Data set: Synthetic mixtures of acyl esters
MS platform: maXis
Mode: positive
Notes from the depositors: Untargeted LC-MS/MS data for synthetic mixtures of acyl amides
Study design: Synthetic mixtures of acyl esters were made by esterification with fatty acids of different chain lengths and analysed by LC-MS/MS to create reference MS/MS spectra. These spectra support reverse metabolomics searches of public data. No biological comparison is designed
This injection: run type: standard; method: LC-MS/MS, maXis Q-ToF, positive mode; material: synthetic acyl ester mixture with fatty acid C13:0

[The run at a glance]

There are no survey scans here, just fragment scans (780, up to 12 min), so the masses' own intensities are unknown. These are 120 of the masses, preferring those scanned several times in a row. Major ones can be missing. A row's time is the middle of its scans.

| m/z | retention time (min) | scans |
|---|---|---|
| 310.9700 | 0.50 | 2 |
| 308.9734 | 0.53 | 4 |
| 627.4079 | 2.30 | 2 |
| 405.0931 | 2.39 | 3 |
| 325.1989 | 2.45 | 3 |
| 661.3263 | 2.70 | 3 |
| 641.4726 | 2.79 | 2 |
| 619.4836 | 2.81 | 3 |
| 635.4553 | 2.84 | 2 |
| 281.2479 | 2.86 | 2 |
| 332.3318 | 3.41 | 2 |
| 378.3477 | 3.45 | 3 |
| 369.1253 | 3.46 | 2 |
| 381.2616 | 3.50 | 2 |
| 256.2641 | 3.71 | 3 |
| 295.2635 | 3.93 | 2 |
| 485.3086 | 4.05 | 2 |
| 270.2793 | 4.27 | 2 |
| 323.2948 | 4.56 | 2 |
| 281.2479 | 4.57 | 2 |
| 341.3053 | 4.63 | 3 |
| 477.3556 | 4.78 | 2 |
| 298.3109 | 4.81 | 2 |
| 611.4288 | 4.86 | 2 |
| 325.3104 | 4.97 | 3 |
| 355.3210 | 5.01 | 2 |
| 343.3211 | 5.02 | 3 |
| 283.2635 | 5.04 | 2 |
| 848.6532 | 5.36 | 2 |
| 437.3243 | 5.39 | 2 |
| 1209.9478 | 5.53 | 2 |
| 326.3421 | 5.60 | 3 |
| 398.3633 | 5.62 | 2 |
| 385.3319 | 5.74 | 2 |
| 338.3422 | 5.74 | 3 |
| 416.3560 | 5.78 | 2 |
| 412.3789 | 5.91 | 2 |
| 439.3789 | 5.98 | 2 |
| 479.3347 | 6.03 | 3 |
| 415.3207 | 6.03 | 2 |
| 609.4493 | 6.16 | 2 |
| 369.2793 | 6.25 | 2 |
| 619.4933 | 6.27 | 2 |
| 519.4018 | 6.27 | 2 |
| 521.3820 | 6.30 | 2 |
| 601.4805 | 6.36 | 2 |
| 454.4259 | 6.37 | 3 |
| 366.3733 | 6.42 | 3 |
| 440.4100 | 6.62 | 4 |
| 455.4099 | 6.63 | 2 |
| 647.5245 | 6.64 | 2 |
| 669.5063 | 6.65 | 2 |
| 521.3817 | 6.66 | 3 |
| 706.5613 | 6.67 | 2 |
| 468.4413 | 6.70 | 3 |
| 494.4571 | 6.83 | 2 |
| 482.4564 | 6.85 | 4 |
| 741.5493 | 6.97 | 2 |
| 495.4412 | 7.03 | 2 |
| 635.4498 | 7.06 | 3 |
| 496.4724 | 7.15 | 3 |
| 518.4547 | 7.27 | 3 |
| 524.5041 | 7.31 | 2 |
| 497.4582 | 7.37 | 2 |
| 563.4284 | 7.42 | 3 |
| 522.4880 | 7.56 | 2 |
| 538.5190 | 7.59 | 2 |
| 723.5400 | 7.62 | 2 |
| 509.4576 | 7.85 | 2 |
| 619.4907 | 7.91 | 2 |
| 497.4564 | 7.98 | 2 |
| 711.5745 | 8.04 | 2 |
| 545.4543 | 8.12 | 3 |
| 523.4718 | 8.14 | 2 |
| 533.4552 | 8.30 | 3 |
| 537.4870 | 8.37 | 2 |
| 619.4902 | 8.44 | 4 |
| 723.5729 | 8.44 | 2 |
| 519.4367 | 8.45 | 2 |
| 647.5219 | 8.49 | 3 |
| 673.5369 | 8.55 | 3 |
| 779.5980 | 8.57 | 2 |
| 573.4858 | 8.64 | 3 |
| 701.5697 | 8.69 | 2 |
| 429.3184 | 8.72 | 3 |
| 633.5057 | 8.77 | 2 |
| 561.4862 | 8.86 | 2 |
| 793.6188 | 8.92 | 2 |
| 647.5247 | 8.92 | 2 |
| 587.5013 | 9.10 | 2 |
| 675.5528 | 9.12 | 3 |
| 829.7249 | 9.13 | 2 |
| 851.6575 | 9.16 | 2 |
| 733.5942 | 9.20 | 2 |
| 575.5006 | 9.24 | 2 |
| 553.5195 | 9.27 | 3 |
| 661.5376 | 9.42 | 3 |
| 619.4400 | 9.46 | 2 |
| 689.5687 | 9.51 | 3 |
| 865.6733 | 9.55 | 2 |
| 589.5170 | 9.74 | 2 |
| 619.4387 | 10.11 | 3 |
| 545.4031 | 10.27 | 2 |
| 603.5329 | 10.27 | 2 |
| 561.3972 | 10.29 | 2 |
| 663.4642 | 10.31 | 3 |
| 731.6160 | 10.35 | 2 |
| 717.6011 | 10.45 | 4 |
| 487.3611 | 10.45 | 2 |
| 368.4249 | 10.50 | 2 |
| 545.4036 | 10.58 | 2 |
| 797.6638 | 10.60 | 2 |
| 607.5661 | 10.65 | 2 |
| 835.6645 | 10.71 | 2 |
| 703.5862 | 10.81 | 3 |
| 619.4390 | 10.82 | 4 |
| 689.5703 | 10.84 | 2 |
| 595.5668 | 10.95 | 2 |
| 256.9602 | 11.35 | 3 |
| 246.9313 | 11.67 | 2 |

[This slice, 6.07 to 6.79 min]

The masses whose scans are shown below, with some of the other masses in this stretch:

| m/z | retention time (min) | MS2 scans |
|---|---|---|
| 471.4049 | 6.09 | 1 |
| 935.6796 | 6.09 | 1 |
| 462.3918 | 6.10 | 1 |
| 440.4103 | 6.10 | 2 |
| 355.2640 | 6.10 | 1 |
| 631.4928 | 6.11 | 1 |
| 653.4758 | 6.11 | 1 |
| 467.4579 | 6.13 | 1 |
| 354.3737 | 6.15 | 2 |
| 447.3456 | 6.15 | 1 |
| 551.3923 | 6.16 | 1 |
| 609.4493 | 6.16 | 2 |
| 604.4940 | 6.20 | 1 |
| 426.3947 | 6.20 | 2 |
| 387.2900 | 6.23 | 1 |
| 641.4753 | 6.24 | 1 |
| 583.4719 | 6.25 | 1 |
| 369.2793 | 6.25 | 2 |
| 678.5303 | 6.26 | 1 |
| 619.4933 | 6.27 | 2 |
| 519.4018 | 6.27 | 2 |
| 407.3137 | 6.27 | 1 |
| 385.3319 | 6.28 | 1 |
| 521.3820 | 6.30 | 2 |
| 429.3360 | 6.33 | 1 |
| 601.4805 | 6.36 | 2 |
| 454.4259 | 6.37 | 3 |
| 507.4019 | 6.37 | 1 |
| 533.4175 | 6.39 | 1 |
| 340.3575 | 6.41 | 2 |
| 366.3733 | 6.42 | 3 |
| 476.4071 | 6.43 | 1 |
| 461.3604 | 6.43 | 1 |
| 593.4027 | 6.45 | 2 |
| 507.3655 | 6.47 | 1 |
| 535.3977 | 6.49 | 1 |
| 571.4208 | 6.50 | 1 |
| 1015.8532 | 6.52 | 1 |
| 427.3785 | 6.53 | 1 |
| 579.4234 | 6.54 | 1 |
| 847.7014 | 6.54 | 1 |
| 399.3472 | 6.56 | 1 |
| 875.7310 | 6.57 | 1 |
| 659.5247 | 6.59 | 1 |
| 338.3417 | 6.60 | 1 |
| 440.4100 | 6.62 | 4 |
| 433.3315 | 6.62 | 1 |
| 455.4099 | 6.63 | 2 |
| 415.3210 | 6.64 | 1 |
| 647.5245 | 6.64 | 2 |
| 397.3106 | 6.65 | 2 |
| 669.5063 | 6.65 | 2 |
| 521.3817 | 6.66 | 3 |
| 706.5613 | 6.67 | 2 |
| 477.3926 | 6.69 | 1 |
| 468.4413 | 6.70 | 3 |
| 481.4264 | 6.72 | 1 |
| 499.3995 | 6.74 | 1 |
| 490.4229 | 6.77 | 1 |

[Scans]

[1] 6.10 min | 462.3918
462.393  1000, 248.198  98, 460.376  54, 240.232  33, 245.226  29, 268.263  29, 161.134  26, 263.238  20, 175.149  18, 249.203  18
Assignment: C27H53NNaO3+; most likely C27H53NO3 as [M+Na]+. No structure assigned. Class: Fatty Acyls. Another ion of the same compound would help confirm this.
Annotated peaks:
- m/z 175.149 C13H19+
- m/z 240.232 C15H30NO+
- m/z 245.226 C18H29+
- m/z 248.198 C14H27NNaO+
- m/z 263.238 C18H31O+
- m/z 268.263 C17H34NO+
- m/z 462.393 C27H53NNaO3+ (precursor)

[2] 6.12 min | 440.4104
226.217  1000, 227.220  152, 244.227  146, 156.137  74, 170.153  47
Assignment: Elutes with scan 1, and the two masses fit one molecule, C27H53NO3, as [M+Na]+ there and [M+H]+ here. That would make the ion C27H54NO3+.
Structure candidates for C27H53NO3 [M+H]+, most likely first:
- CCCCCCCCCCCCC(=O)NCCCCCCCCCCCCCC(=O)O (in silico): 0.07
- CCCCCCCCCCCCC(=O)OCCNC(=O)CCCCCCCCCCC (in silico): 0.05
- not listed: 0.88
Annotated peaks:
- m/z 156.137 C9H18NO+
- m/z 170.153 C10H20NO+
- m/z 226.217 C14H28NO+
- m/z 244.227 C14H30NO2+

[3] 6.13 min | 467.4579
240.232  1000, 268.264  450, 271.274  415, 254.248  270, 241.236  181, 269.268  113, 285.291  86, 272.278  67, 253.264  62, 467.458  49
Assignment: Ranked ion formulas (unconfirmed): C29H59N2O2+, score 0.71. The first would be C29H58N2O2 as [M+H]+. Assuming C29H59N2O2+: fragment formulas: 271.274 C16H35N2O+, 268.264 C17H34NO+, 254.248 C16H32NO+, 253.264 C16H33N2+, 240.232 C15H30NO+.

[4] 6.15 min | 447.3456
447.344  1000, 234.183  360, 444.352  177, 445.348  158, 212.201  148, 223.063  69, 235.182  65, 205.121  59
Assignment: Best ion formula, uncertain: C26H48NaO4+. Another ion of the same compound would help confirm this.

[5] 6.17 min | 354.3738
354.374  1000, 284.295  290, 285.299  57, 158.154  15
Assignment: C23H48NO+; most likely C23H47NO as [M+H]+. No structure assigned. Class: Fatty Acyls.
Annotated peaks:
- m/z 158.154 C9H20NO+
- m/z 284.295 C18H38NO+ (C5H10 lost)
- m/z 354.374 C23H48NO+ (precursor)

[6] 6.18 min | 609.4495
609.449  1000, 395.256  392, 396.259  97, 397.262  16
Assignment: Best ion formula, uncertain: C37H62NaO5+. Another ion of the same compound would help confirm this.
Annotated peaks:
- m/z 395.256 C24H36NaO3+
- m/z 609.449 C37H62NaO5+ (precursor)

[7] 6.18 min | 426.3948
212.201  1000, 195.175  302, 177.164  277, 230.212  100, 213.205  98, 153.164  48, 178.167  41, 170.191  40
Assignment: C26H52NO3+; most likely C26H51NO3 as [M+H]+. No structure assigned. Class: Fatty Acyls.
Structure candidates for C26H51NO3 [M+H]+, most likely first:
- CCCCCCCCCCCCC(=O)OC(CCCCCCCCCC)CC(N)=O (in silico): 0.12
- not listed: 0.88
Annotated peaks:
- m/z 153.164 C11H21+
- m/z 170.191 C11H24N+
- m/z 177.164 C13H21+
- m/z 195.175 C13H23O+
- m/z 212.201 C13H26NO+
- m/z 230.212 C13H28NO2+

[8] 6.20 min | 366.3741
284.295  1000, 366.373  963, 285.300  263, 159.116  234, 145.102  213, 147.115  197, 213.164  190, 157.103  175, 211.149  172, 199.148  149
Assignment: Composition C24H48NO+; not identified further. This scan alone may not settle the call.

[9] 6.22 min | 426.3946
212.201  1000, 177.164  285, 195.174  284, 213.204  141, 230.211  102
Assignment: C26H52NO3+; most likely C26H51NO3 as [M+H]+. No structure assigned. Class: Fatty Acyls.
Structure candidates for C26H51NO3 [M+H]+, most likely first:
- CCCCCCCCCCCCC(=O)OC(CCCCCCCCCC)CC(N)=O (in silico): 0.12
- not listed: 0.88
Annotated peaks:
- m/z 177.164 C13H21+
- m/z 195.174 C13H23O+
- m/z 212.201 C13H26NO+
- m/z 230.211 C13H28NO2+

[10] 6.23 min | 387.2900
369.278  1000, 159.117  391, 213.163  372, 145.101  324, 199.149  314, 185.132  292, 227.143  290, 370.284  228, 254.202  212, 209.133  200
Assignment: Composition C25H39O3+; not identified further. Class: Steroids and steroid derivatives.
Annotated peaks:
- m/z 145.101 C11H13+
- m/z 159.117 C12H15+
- m/z 185.132 C14H17+
- m/z 199.149 C15H19+
- m/z 209.133 C16H17+
- m/z 213.163 C16H21+
- m/z 227.143 C16H19O+
- m/z 254.202 C19H26+•
- m/z 369.278 C25H37O2+ (H2O lost)

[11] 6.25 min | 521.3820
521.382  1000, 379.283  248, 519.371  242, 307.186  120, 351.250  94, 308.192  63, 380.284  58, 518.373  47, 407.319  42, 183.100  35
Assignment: Best ion formula, uncertain: C29H54NaO6+. This scan alone may not settle the call.

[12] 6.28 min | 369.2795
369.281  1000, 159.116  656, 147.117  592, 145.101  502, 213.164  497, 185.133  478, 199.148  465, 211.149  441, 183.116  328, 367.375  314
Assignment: C25H37O2+; most likely C25H40O4 as [M+H-2H2O]+. No structure assigned.
Annotated peaks:
- m/z 145.101 C11H13+
- m/z 147.117 C11H15+
- m/z 159.116 C12H15+
- m/z 185.133 C14H17+
- m/z 199.148 C15H19+
- m/z 211.149 C16H19+
- m/z 213.164 C16H21+
- m/z 369.281 C25H37O2+ (precursor)

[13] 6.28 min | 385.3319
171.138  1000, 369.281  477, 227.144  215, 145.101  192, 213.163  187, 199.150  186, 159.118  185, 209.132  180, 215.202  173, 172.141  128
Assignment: C23H44O4, [M+H]+, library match (level 2). SMILES CCCCCCCCCCCCC(=O)OC(CCCCCCC)CC(=O)O Branching and double-bond position are not determined by this spectrum.
Annotated peaks:
- m/z 145.101 C11H13+
- m/z 159.118 C12H15+
- m/z 171.138 C10H19O2+

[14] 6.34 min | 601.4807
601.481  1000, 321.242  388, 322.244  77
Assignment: C36H66NaO5+; most likely C36H66O5 as [M+Na]+. No structure assigned.
Structure candidates for C36H66O5 [M+Na]+, most likely first:
- CCCCCCC(O)CC=CCCCCCCCC(=O)OC(=O)CCCCCCCC=CCC(O)CCCCCC: 0.07
- 12-[(12R)-12-hydroxyoctadec-9-enoyl]oxyoctadec-2-enoic acid, CCCCCCC(O)CC=CCCCCCCCC(=O)OC(CCCCCC)CCCCCCCCC=CC(=O)O: 0.06
- not listed: 0.87
Annotated peaks:
- m/z 321.242 C20H33O3+
- m/z 601.481 C36H66NaO5+ (precursor)

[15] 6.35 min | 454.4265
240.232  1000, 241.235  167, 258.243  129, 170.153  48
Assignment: C28H56NO3+; most likely C28H55NO3 as [M+H]+. No structure assigned. Class: Fatty Acyls.
Structure candidates for C28H55NO3 [M+H]+, most likely first:
- [(3R)-1-amino-1-oxopentadecan-3-yl] tridecanoate, CCCCCCCCCCCCC(=O)OC(CCCCCCCCCCCC)CC(N)=O: 0.27
- CCCCCCCCCCCCC(=O)NCCCCCCCCCCCCCCC(=O)O (in silico): 0.03
- not listed: 0.70
Annotated peaks:
- m/z 170.153 C10H20NO+
- m/z 240.232 C15H30NO+
- m/z 258.243 C15H32NO2+

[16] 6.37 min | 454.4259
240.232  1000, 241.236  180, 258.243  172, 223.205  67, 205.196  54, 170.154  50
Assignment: C28H56NO3+; most likely C28H55NO3 as [M+H]+. No structure assigned. Class: Fatty Acyls.
Structure candidates for C28H55NO3 [M+H]+, most likely first:
- [(3R)-1-amino-1-oxopentadecan-3-yl] tridecanoate, CCCCCCCCCCCCC(=O)OC(CCCCCCCCCCCC)CC(N)=O: 0.27
- CCCCCCCCCCCCC(=O)NCCCCCCCCCCCCCCC(=O)O (in silico): 0.03
- not listed: 0.70
Annotated peaks:
- m/z 170.154 C10H20NO+
- m/z 205.196 C15H25+
- m/z 240.232 C15H30NO+
- m/z 258.243 C15H32NO2+

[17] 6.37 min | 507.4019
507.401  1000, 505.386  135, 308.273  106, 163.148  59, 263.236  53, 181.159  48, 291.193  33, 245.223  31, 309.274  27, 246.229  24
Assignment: Best ion formula, uncertain: C29H56NaO5+. Another ion of the same compound would help confirm this.

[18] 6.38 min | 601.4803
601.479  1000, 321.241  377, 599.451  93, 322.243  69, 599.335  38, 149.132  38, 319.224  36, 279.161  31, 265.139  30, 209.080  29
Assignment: Best ion formula, uncertain: C36H66NaO5+. This scan alone may not settle the call.

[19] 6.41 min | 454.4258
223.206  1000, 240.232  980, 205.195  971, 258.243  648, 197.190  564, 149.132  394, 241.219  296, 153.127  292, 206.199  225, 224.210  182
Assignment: C28H56NO3+; most likely C28H55NO3 as [M+H]+. No structure assigned.
Annotated peaks:
- m/z 149.132 C11H17+
- m/z 153.127 C10H17O+
- m/z 197.190 C13H25O+
- m/z 205.195 C15H25+
- m/z 223.206 C15H27O+
- m/z 240.232 C15H30NO+
- m/z 258.243 C15H32NO2+

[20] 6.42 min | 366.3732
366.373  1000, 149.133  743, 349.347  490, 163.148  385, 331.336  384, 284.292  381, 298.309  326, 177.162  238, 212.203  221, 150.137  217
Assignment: C24H48NO+; most likely C24H47NO as [M+H]+. No structure assigned.

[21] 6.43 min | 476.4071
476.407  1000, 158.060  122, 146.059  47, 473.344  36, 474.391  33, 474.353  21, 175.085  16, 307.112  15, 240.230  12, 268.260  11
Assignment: Appears at about the same time as scan 15, and the two masses fit one molecule, C28H55NO3, as [M+H]+ there and [M+Na]+ here. The ion is then C28H55NNaO3+.

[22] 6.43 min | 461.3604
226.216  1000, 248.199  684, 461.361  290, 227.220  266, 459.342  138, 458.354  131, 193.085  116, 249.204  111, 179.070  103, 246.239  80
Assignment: Composition C27H50NaO4+; not identified further. Another ion of the same compound would help confirm this.

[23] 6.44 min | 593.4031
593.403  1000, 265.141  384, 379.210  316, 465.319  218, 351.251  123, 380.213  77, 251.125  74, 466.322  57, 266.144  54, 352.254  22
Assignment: C32H58NaO8+; most likely C32H58O8 as [M+Na]+. No structure assigned.
Annotated peaks:
- m/z 251.125 C12H20NaO4+
- m/z 265.141 C13H22NaO4+
- m/z 351.251 C19H36NaO4+
- m/z 379.210 C19H32NaO6+
- m/z 465.319 C25H46NaO6+
- m/z 593.403 C32H58NaO8+ (precursor)

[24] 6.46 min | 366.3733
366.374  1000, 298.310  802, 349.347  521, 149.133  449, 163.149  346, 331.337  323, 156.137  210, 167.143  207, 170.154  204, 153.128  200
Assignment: C24H48NO+; most likely C24H47NO as [M+H]+. No structure assigned. Class: Fatty Acyls.
Annotated peaks:
- m/z 149.133 C11H17+
- m/z 153.128 C10H17O+
- m/z 156.137 C9H18NO+
- m/z 163.149 C12H19+
- m/z 167.143 C11H19O+
- m/z 170.154 C10H20NO+
- m/z 298.310 C19H40NO+ (C5H8 lost)
- m/z 349.347 C24H45O+ (NH3 lost)
- m/z 366.374 C24H48NO+ (precursor)

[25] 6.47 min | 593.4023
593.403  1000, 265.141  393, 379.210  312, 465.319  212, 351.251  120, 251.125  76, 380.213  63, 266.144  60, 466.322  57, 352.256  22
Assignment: C32H58NaO8+; most likely C32H58O8 as [M+Na]+. No structure assigned.
Annotated peaks:
- m/z 251.125 C12H20NaO4+
- m/z 265.141 C13H22NaO4+
- m/z 351.251 C19H36NaO4+
- m/z 379.210 C19H32NaO6+
- m/z 465.319 C25H46NaO6+
- m/z 593.403 C32H58NaO8+ (precursor)

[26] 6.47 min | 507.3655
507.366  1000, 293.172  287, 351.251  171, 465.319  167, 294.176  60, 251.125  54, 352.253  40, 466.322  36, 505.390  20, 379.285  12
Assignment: C28H52NaO6+; most likely C28H52O6 as [M+Na]+. No structure assigned. This scan alone may not settle the call.
Annotated peaks:
- m/z 251.125 C12H20NaO4+
- m/z 293.172 C15H26NaO4+
- m/z 351.251 C19H36NaO4+
- m/z 379.285 C23H39O4+
- m/z 465.319 C25H46NaO6+ (C3H6 lost)
- m/z 507.366 C28H52NaO6+ (precursor)

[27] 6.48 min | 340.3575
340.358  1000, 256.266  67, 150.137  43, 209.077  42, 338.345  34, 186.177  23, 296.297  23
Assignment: Best ion formula, uncertain: C22H46NO+. This scan alone may not settle the call.

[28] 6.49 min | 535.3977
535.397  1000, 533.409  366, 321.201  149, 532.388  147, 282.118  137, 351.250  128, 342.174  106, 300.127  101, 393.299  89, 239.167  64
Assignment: Best ion formula, uncertain: C30H56NaO6+. This scan alone may not settle the call.

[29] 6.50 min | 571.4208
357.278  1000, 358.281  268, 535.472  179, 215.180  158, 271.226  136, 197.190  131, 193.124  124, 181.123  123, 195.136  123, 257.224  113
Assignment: Comes out with scan 23, and together they fit one molecule, C32H58O8, as [M+Na]+ there and [M+H]+ here. So this ion is probably C32H59O8+.

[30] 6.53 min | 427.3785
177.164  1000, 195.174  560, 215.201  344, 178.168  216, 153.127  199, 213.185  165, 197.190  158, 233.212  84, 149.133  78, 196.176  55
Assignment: Neutral formula C26H50O4 ([M+H]+); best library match 3-hydroxy tridecanoic acid-C13:0, SMILES CCCCCCCCCCC(CC(=O)O)OC(=O)CCCCCCCCCCCC. Chain, branch and double-bond positions are not determined.
Annotated peaks:
- m/z 149.133 C11H17+
- m/z 153.127 C10H17O+
- m/z 177.164 C13H21+
- m/z 195.174 C13H23O+
- m/z 197.190 C13H25O+
- m/z 213.185 C13H25O2+
- m/z 215.201 C13H27O2+
- m/z 233.212 C13H29O3+

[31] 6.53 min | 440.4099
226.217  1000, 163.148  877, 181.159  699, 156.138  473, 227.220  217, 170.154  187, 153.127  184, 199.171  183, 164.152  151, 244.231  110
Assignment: Best ion formula, uncertain: C27H54NO3+.
Annotated peaks:
- m/z 153.127 C10H17O+
- m/z 156.138 C9H18NO+
- m/z 163.148 C12H19+
- m/z 170.154 C10H20NO+
- m/z 181.159 C12H21O+

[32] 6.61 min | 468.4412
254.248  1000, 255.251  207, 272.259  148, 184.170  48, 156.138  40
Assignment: Best ion formula, uncertain: C29H58NO3+.
Annotated peaks:
- m/z 156.138 C9H18NO+
- m/z 184.170 C11H22NO+
- m/z 254.248 C16H32NO+
- m/z 272.259 C16H34NO2+

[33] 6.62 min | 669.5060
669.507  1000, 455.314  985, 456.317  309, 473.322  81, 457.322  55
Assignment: C40H70NaO6+; most likely C40H70O6 as [M+Na]+. No structure assigned. Another ion of the same compound would help confirm this.
Annotated peaks:
- m/z 455.314 C27H44NaO4+
- m/z 669.507 C40H70NaO6+ (precursor)

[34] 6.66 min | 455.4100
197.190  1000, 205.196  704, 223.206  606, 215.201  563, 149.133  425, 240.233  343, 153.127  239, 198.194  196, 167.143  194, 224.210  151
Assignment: C28H55O4+; most likely C28H54O4 as [M+H]+. No structure assigned.
Annotated peaks:
- m/z 149.133 C11H17+
- m/z 153.127 C10H17O+
- m/z 167.143 C11H19O+
- m/z 197.190 C13H25O+
- m/z 205.196 C15H25+
- m/z 215.201 C13H27O2+
- m/z 223.206 C15H27O+

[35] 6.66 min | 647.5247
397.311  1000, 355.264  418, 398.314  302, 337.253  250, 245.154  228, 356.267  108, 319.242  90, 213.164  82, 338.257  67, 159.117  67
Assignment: Appears at about the same time as scan 33, and the two masses fit one molecule, C40H70O6, as [M+Na]+ there and [M+H]+ here. That would make the ion C40H71O6+.

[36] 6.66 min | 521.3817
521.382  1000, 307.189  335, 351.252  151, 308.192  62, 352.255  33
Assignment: Best ion formula, uncertain: C29H54NaO6+.
Annotated peaks:
- m/z 307.189 C16H28NaO4+
- m/z 521.382 C29H54NaO6+ (precursor)

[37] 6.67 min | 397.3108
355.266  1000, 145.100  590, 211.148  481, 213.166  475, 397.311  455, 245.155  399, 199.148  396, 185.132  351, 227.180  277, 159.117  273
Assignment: Best ion formula, uncertain: C27H41O2+.

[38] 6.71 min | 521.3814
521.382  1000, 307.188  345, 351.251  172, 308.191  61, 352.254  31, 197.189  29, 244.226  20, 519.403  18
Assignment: Best ion formula, uncertain: C29H54NaO6+.
Annotated peaks:
- m/z 197.189 C13H25O+
- m/z 307.188 C16H28NaO4+
- m/z 351.251 C19H36NaO4+
- m/z 521.382 C29H54NaO6+ (precursor)

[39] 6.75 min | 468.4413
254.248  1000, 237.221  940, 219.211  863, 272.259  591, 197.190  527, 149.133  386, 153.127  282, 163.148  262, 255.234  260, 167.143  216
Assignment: C29H58NO3+; most likely C29H57NO3 as [M+H]+. No structure assigned.
Structure candidates for C29H57NO3 [M+H]+, most likely first:
- CCCCCCCCCCCCCC(CC(N)=O)OC(=O)CCCCCCCCCCCC (in silico): 0.11
- not listed: 0.89
Annotated peaks:
- m/z 149.133 C11H17+
- m/z 153.127 C10H17O+
- m/z 163.148 C12H19+
- m/z 167.143 C11H19O+
- m/z 197.190 C13H25O+
- m/z 219.211 C16H27+
- m/z 237.221 C16H29O+
- m/z 254.248 C16H32NO+
- m/z 272.259 C16H34NO2+

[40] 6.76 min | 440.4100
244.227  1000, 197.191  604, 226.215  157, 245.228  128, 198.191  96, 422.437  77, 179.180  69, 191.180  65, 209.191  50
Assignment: C27H54NO3+; most likely C27H53NO3 as [M+H]+. No structure assigned.
Annotated peaks:
- m/z 191.180 C14H23+
- m/z 197.191 C13H25O+
- m/z 209.191 C14H25O+
- m/z 244.227 C14H30NO2+

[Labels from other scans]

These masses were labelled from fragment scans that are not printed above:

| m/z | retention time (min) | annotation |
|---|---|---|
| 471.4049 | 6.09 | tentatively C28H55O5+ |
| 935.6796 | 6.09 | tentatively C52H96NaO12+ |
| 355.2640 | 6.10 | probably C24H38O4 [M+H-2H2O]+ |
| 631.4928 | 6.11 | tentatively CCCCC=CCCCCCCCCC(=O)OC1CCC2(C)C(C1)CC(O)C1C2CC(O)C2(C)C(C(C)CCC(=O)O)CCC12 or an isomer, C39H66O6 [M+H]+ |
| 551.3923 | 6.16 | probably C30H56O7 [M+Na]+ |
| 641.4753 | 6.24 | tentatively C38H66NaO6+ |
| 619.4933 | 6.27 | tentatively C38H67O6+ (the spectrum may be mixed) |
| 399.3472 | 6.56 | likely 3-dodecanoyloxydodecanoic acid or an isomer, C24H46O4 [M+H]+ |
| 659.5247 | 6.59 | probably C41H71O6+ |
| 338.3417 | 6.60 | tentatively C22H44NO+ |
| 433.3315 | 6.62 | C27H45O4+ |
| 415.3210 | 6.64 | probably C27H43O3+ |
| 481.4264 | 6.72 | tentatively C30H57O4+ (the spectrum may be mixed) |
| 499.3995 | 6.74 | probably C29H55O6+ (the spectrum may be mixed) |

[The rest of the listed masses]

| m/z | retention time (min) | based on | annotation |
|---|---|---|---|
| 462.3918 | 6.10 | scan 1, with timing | probably [M+Na]+ of the molecule that gives 440.4103 (C27H53NO3) |
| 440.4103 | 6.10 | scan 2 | probably C27H53NO3 [M+H]+ |
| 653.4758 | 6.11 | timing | probably [M+Na]+ of the molecule that gives 631.4928 (C39H66O6) |
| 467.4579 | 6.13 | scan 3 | unlabelled |
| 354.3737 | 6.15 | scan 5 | probably C23H47NO [M+H]+ |
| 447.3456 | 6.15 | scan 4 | tentatively C26H48NaO4+ |
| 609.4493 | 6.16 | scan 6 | tentatively C37H62NaO5+ |
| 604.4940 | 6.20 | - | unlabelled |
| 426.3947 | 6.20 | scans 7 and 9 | probably C26H51NO3 [M+H]+ |
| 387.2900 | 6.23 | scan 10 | C25H39O3+ |
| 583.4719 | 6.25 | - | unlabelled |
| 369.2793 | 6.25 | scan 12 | probably C25H40O4 [M+H-2H2O]+ |
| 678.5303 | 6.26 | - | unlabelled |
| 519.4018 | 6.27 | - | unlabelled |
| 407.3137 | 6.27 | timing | probably [M+Na]+ of the molecule that gives 385.3319 (putatively CCCCCCCCCCCCC(=O)OC(CCCCCCC)CC(=O)O or an isomer) |
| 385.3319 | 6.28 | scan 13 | putatively CCCCCCCCCCCCC(=O)OC(CCCCCCC)CC(=O)O or an isomer, C23H44O4 [M+H]+ |
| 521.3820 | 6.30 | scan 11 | tentatively C29H54NaO6+ |
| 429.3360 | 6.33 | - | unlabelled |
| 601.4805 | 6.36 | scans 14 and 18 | probably C36H66O5 [M+Na]+ |
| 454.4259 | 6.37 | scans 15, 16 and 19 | probably C28H55NO3 [M+H]+ |
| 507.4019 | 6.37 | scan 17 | tentatively C29H56NaO5+ |
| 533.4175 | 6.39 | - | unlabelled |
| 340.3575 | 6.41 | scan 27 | tentatively C22H46NO+ |
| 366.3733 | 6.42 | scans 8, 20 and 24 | probably C24H47NO [M+H]+ |
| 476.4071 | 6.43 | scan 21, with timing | probably [M+Na]+ of the molecule that gives 454.4259 (C28H55NO3) |
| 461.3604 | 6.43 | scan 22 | probably C27H50NaO4+ |
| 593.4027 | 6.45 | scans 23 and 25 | probably C32H58O8 [M+Na]+ |
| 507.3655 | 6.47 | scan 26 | probably C28H52O6 [M+Na]+ |
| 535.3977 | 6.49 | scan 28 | tentatively C30H56NaO6+ |
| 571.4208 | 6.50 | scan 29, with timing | probably [M+H]+ of the molecule that gives 593.4027 (C32H58O8) |
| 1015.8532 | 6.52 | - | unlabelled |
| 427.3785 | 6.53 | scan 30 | putatively 3-hydroxy tridecanoic acid-C13:0 or an isomer, C26H50O4 [M+H]+ |
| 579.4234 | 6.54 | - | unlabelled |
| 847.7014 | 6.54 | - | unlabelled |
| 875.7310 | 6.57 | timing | probably [2M+Na]+ of the molecule that gives 427.3785 (putatively 3-hydroxy tridecanoic acid-C13:0 or an isomer) |
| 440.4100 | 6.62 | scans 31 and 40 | probably C27H53NO3 [M+H]+ |
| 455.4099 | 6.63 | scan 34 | probably C28H54O4 [M+H]+ |
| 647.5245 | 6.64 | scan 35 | probably C40H70O6 [M+H]+ |
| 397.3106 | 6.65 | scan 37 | tentatively C27H41O2+ |
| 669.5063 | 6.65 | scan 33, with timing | probably [M+Na]+ of the molecule that gives 647.5245 (C40H70O6) |
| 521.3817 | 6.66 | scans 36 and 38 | tentatively C29H54NaO6+ |
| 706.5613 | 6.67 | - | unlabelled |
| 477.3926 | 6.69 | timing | probably [M+Na]+ of the molecule that gives 455.4099 (C28H54O4) |
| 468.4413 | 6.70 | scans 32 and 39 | probably C29H57NO3 [M+H]+ |
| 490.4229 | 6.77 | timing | probably [M+Na]+ of the molecule that gives 468.4413 (C29H57NO3) |

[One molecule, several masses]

- At 6.10 min, 2 masses probably come from one molecule, C27H53NO3: 440.4103 [M+H]+ and 462.3918 [M+Na]+.
- At 6.11 min, 2 masses probably come from one molecule, tentatively CCCCC=CCCCCCCCCC(=O)OC1CCC2(C)C(C1)CC(O)C1C2CC(O)C2(C)C(C(C)CCC(=O)O)CCC12 or an isomer (C39H66O6): 631.4928 [M+H]+ and 653.4758 [M+Na]+.
- At 6.28 min, 2 masses probably come from one molecule, putatively CCCCCCCCCCCCC(=O)OC(CCCCCCC)CC(=O)O or an isomer (C23H44O4): 385.3319 [M+H]+ and 407.3137 [M+Na]+.
- At 6.37 min, 2 masses probably come from one molecule, C28H55NO3: 454.4259 [M+H]+ and 476.4071 [M+Na]+.
- At 6.45 min, 2 masses probably come from one molecule, C32H58O8: 593.4027 [M+Na]+ and 571.4208 [M+H]+.
- At 6.53 min, 2 masses probably come from one molecule, putatively 3-hydroxy tridecanoic acid-C13:0 or an isomer (C26H50O4): 427.3785 [M+H]+ and 875.7310 [2M+Na]+.
- At 6.63 min, 2 masses probably come from one molecule, C28H54O4: 455.4099 [M+H]+ and 477.3926 [M+Na]+.
- At 6.64 min, 2 masses probably come from one molecule, C40H70O6: 647.5245 [M+H]+ and 669.5063 [M+Na]+.
- At 6.70 min, 2 masses probably come from one molecule, C29H57NO3: 468.4413 [M+H]+ and 490.4229 [M+Na]+.